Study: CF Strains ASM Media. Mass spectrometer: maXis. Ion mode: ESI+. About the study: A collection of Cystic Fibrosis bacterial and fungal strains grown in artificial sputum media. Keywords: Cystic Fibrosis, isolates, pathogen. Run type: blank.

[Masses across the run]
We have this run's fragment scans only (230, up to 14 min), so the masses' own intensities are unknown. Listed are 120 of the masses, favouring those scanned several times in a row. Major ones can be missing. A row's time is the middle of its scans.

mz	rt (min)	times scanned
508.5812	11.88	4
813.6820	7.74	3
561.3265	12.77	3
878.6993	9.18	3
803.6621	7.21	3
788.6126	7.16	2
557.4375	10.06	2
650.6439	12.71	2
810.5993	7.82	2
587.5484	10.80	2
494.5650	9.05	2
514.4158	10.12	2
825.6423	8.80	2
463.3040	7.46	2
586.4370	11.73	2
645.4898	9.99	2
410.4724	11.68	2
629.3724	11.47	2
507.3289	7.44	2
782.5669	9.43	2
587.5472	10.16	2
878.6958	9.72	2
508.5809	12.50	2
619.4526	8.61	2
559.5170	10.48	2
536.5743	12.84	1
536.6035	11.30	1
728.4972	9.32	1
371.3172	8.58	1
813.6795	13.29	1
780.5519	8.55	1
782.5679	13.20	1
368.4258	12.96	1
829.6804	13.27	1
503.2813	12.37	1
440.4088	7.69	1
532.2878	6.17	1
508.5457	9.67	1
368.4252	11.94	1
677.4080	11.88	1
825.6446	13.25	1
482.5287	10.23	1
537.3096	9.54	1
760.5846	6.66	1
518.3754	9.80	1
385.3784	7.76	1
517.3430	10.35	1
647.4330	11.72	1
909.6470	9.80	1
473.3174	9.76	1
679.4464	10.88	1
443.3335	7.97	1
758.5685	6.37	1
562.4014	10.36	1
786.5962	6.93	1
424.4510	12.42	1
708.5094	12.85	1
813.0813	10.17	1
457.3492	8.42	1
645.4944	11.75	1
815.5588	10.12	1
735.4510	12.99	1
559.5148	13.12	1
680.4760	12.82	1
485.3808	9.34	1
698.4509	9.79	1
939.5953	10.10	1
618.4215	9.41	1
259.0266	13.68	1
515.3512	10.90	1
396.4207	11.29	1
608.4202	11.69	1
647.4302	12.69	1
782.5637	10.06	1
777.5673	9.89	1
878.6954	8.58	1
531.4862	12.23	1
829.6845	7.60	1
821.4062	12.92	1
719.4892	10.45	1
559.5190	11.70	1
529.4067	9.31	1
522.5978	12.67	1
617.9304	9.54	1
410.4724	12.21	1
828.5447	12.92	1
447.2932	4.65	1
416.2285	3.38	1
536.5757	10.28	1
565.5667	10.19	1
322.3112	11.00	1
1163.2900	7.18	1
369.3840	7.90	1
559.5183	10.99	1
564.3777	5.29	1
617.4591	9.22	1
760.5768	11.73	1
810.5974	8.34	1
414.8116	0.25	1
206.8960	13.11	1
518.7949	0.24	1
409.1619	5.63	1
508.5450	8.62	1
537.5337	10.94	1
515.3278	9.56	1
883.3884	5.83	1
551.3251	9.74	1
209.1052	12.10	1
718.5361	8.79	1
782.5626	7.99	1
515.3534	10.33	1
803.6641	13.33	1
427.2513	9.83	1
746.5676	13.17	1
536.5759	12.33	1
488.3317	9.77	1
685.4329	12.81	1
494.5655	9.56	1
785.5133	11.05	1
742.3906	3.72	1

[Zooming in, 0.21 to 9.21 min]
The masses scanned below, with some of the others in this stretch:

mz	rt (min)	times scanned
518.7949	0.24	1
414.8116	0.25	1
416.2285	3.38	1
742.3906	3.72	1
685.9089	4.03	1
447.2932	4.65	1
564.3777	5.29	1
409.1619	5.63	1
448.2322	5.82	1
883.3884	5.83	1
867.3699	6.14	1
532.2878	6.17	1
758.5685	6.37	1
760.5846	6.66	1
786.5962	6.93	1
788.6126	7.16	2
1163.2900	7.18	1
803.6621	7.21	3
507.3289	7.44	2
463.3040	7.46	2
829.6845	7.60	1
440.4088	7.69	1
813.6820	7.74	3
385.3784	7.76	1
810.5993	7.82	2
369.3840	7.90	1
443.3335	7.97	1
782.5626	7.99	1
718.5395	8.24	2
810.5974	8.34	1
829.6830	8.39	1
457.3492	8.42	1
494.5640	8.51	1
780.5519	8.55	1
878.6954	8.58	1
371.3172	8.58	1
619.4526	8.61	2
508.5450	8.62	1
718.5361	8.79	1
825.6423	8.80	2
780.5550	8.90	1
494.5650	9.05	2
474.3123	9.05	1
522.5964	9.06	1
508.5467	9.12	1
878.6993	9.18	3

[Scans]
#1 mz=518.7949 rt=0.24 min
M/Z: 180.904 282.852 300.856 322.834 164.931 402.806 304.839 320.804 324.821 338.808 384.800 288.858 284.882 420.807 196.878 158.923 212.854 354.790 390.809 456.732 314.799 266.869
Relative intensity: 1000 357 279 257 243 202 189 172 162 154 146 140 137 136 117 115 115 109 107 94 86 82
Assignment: Likely inorganic or metal-containing ion. Confidence 0.80.

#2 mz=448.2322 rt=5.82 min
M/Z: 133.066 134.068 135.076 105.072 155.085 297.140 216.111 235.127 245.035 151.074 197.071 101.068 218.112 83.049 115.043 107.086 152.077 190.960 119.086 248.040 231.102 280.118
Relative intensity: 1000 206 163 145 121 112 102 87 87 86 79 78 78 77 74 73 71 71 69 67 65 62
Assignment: By mass alone: 119.086 C9H11+, 107.086 C8H11+.

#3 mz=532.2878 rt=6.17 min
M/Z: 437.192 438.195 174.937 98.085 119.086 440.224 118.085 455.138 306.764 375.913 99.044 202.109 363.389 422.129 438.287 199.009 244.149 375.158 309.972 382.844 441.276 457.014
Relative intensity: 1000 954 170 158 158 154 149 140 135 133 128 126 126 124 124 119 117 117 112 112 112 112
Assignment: By mass alone: 119.086 C9H11+, 118.085 C5H12NO2+.

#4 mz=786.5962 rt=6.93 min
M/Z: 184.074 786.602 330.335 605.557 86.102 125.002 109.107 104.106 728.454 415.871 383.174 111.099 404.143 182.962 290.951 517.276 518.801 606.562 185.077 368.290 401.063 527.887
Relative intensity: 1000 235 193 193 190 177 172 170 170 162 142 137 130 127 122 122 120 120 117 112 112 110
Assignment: Assigned product ions: 383.174 C23H28O3P+, 330.335 C20H44NO2+, 104.106 C5H14NO+. Best ion formula, uncertain: C44H85NO8P+. Confidence 0.57.

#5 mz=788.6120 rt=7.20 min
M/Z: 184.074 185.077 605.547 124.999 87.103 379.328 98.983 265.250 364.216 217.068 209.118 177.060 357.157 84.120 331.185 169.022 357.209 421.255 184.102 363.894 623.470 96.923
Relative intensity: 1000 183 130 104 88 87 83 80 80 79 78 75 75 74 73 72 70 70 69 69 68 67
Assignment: Fragment formulas: 184.074 C5H15NO4P+, 124.999 C2H6O4P+. Ion C44H87NO8P+, likely [M+H]+ of C44H86NO8P; structure open. Confidence 0.74. Likely class: Glycerophospholipids.

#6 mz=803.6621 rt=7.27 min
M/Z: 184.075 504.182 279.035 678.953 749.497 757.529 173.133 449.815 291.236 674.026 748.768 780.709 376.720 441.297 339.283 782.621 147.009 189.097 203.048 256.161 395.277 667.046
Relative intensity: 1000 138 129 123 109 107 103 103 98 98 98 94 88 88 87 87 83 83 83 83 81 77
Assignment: A weak lead: SM 40:1;O3, C45H91N2O7P, [M+H]+. A better scan would help confirm this. Confidence 0.69.

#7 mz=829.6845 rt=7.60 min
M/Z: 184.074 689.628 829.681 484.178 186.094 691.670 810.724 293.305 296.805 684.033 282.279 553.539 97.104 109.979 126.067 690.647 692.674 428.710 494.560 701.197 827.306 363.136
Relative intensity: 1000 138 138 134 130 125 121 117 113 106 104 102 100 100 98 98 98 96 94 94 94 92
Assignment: Best ion formula, uncertain: C47H94N2O7P+.

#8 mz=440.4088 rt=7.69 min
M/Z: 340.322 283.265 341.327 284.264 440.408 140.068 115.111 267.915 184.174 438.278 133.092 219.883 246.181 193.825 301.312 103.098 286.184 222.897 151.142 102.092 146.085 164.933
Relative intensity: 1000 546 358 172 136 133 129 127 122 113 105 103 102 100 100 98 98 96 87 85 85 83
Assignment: Assigned product ions: 340.322 C21H42NO2+, 301.312 C19H41O2+, 283.265 C18H35O2+, 115.111 C7H15O+, 102.092 C5H12NO+. Best ion formula, uncertain: C27H54NO3+. Confidence 0.77.

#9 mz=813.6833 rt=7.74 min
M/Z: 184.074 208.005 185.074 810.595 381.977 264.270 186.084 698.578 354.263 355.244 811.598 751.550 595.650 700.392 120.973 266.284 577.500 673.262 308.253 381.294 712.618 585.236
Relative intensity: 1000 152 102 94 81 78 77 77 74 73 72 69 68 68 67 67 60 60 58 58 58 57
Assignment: Peaks explained: 595.650 C39H83N2O+, 355.244 C27H31+, 266.284 C18H36N+, 264.270 C18H34N+, 184.074 C5H15NO4P+. SM 42:2;O2, C47H93N2O6P, [M+H]+; sphingomyelin by its class-specific fragments.

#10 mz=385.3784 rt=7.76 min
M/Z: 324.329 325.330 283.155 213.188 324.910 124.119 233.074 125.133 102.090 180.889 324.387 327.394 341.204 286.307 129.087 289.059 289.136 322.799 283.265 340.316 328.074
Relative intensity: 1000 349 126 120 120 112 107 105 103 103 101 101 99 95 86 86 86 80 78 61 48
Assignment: The ion is C23H49N2O2+. A better scan would help confirm this. Much of the strong signal is not assigned to this ion.

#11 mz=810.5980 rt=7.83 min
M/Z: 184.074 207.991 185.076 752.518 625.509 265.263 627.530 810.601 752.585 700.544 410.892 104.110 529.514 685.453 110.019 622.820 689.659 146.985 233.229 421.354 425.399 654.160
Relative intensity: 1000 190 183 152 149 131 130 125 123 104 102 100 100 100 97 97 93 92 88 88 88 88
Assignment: Fragment formulas: 752.518 C42H75NO8P+, 700.544 C43H75NO4P+, 425.399 C27H53O3+, 146.985 C4H4O4P+. Likely the lipid PC 38:4 (C46H84NO8P, [M+H]+). Confidence 0.74.

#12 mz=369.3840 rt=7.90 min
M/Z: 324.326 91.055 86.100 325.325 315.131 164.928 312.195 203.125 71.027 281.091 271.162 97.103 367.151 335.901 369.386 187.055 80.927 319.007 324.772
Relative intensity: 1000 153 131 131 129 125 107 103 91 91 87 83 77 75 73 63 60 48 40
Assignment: Mass differences fit C2H7N to 324.326. Peaks explained: 324.326 C21H42NO+, 91.055 C7H7+. Ion C23H49N2O+, likely [M+H]+ of C23H48N2O; structure open. Confidence 0.81.
Possible structures for C23H48N2O [M+H]+ (probability):
Stearamidopropyl dimethylamine, CCCCCCCCCCCCCCCCCC(=O)NCCCN(C)C (39%)
N-[3-(dimethylamino)propyl]-16-methylheptadecanamide, CC(C)CCCCCCCCCCCCCCC(=O)NCCCN(C)C (24%)
N-[1-(dimethylamino)propan-2-yl]octadecanamide, CCCCCCCCCCCCCCCCCC(=O)NC(C)CN(C)C (3%)
none of these (34%)

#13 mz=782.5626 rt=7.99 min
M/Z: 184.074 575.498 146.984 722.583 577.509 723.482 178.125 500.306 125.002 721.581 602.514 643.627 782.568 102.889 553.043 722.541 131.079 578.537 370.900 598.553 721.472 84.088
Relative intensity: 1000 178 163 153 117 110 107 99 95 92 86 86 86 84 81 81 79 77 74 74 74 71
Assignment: Best ion formula, uncertain: C44H81NO8P+. A better scan would help confirm this. Confidence 0.66.

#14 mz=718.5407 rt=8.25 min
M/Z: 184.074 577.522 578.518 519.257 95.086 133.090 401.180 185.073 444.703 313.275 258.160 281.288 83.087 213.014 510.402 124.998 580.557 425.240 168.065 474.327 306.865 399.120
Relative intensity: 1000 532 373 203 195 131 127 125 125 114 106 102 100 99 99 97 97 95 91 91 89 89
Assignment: Fragment formulas: 578.518 C36H68NO4+, 577.522 C37H69O4+, 313.275 C19H37O3+, 168.065 C8H10NO3+, 95.086 C7H11+. The ion is C39H77NO8P+. Confidence 0.99.

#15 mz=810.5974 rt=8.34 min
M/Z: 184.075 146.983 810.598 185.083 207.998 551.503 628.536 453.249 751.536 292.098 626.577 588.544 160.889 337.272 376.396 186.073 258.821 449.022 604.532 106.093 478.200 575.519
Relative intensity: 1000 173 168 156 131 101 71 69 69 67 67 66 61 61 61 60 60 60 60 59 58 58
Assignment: Assigned ions: 588.544 C35H75NO3P+, 551.503 C35H67O4+, 292.098 C18H14NO3+, 146.983 C4H4O4P+. Likely the lipid PC 38:4 (C46H84NO8P, [M+H]+). Confidence 0.74.

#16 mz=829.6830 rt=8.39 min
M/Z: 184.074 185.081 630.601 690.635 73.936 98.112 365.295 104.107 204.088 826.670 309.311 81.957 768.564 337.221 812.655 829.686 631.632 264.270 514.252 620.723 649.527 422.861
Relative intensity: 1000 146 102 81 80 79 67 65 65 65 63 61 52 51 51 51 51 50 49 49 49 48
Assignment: Assigned product ions: 812.655 C47H91NO7P+, 264.270 C18H34N+, 185.081 C9H13O4+, 104.107 C5H14NO+. Best ion formula, uncertain: C47H94N2O7P+. Confidence 0.74.

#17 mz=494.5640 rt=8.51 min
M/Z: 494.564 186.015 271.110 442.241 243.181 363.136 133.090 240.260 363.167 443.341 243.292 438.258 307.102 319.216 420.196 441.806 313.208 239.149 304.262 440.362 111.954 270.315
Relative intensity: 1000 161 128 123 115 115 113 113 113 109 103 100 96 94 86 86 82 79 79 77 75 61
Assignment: Best ion formula, uncertain: C34H72N+. A better scan would help confirm this. Much of the strong signal is not assigned to this ion.

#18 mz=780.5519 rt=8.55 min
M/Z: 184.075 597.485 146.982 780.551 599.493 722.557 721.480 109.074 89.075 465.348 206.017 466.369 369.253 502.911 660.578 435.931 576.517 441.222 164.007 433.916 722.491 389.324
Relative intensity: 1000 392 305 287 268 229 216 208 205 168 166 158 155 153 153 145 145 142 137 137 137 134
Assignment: Mass differences fit C3H9N to 721.480. Fragment formulas: 721.480 C41H70O8P+, 465.348 C28H50O3P+, 389.324 C22H45O5+, 369.253 C21H38O3P+. Likely the lipid PC 36:5 (C44H79NO8P, [M]+). Confidence 0.90.

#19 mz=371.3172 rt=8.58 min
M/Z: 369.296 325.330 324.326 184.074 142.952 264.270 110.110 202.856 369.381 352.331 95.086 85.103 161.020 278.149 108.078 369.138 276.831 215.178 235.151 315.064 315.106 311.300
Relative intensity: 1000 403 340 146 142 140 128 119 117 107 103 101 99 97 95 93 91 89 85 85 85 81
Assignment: By mass alone: 95.086 C7H11+.

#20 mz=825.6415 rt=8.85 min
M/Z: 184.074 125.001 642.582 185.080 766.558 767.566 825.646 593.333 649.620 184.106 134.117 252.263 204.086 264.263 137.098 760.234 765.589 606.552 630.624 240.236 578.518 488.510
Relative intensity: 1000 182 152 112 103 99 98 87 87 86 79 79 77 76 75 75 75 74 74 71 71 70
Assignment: Best ion formula, uncertain: C47H90N2O7P+.

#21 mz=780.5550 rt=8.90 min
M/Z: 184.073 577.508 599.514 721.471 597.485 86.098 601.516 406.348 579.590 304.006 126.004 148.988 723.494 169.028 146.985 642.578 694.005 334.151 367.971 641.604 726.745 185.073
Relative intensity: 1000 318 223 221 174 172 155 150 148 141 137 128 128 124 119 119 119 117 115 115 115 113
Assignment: Assigned product ions: 723.494 C41H72O8P+, 579.590 C42H75+, 406.348 C29H44N+, 184.073 C5H15NO4P+, 146.985 C4H4O4P+. Ion C44H79NO8P+, likely [M+H]+ of C44H78NO8P; structure open. Confidence 0.75. Likely class: Glycerophospholipids.

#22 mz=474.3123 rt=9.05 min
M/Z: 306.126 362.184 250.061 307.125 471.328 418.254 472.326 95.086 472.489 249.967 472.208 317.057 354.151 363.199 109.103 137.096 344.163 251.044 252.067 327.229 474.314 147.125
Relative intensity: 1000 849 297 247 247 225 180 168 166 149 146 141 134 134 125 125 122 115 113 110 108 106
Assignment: By mass alone: 147.125 C5H15N4O+, 95.086 C7H11+.

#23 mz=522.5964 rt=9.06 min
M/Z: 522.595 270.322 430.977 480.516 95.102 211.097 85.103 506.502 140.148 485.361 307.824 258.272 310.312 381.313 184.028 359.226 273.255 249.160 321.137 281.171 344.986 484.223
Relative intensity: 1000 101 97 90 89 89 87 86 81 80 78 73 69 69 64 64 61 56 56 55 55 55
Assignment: Best ion formula, uncertain: C36H76N+.

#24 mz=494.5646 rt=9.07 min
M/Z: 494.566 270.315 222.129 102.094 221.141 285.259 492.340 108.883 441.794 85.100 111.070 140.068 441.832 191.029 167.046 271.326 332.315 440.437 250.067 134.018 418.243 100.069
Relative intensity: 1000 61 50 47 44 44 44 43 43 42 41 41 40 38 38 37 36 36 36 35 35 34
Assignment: Best ion formula, uncertain: C34H72N+.

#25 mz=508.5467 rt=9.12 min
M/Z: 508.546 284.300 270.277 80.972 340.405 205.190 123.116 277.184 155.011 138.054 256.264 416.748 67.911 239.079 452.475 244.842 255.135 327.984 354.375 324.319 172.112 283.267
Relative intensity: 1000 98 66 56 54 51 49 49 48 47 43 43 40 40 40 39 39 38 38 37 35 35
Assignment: Best ion formula, uncertain: C34H70NO+. A better scan would help confirm this.

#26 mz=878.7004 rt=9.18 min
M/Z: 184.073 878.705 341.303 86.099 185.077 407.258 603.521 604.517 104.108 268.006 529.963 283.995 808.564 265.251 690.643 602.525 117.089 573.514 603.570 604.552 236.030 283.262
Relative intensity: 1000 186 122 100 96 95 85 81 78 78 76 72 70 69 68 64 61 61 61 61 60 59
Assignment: Assigned product ions: 341.303 C21H41O3+, 265.251 C18H33O+, 184.073 C5H15NO4P+, 104.108 C5H14NO+. [M+H]+ of PC O-44:5, C52H96NO7P (rule-based lipid annotation).

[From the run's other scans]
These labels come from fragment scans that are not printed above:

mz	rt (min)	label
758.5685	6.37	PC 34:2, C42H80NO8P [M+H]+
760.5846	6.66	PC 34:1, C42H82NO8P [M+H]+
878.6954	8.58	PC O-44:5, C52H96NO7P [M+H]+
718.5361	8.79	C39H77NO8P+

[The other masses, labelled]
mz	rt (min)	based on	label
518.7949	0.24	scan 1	probably an inorganic or metal-containing ion
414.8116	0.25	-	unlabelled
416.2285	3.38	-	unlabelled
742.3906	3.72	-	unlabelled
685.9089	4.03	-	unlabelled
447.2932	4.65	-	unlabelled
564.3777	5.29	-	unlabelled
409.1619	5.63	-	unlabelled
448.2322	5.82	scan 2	unlabelled
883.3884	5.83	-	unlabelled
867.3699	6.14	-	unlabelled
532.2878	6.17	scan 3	unlabelled
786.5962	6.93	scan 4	tentatively C44H85NO8P+
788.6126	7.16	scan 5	probably C44H86NO8P [M+H]+
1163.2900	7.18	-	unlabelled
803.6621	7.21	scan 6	tentatively SM 40:1;O3, C45H91N2O7P [M+H]+
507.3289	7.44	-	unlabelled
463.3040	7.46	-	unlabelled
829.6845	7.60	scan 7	tentatively C47H94N2O7P+
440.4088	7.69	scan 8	tentatively C27H54NO3+
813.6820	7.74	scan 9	SM 42:2;O2, C47H93N2O6P [M+H]+
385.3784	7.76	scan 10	probably C23H49N2O2+ (the spectrum may be mixed)
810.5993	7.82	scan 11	likely PC 38:4, C46H84NO8P [M+H]+
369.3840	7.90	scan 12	probably C23H48N2O [M+H]+
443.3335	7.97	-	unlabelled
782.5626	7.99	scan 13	tentatively C44H81NO8P+
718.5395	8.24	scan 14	C39H77NO8P+
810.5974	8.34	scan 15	likely PC 38:4, C46H84NO8P [M+H]+
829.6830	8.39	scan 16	tentatively C47H94N2O7P+
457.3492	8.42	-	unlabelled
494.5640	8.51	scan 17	tentatively C34H72N+ (the spectrum may be mixed)
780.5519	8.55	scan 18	likely PC 36:5, C44H79NO8P [M]+
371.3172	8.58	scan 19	unlabelled
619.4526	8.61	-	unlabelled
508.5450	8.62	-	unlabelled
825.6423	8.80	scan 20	tentatively C47H90N2O7P+
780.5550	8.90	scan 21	probably C44H78NO8P [M+H]+
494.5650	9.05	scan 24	tentatively C34H72N+
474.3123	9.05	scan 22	unlabelled
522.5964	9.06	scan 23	tentatively C36H76N+
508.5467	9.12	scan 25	tentatively C34H70NO+
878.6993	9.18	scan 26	PC O-44:5, C52H96NO7P [M+H]+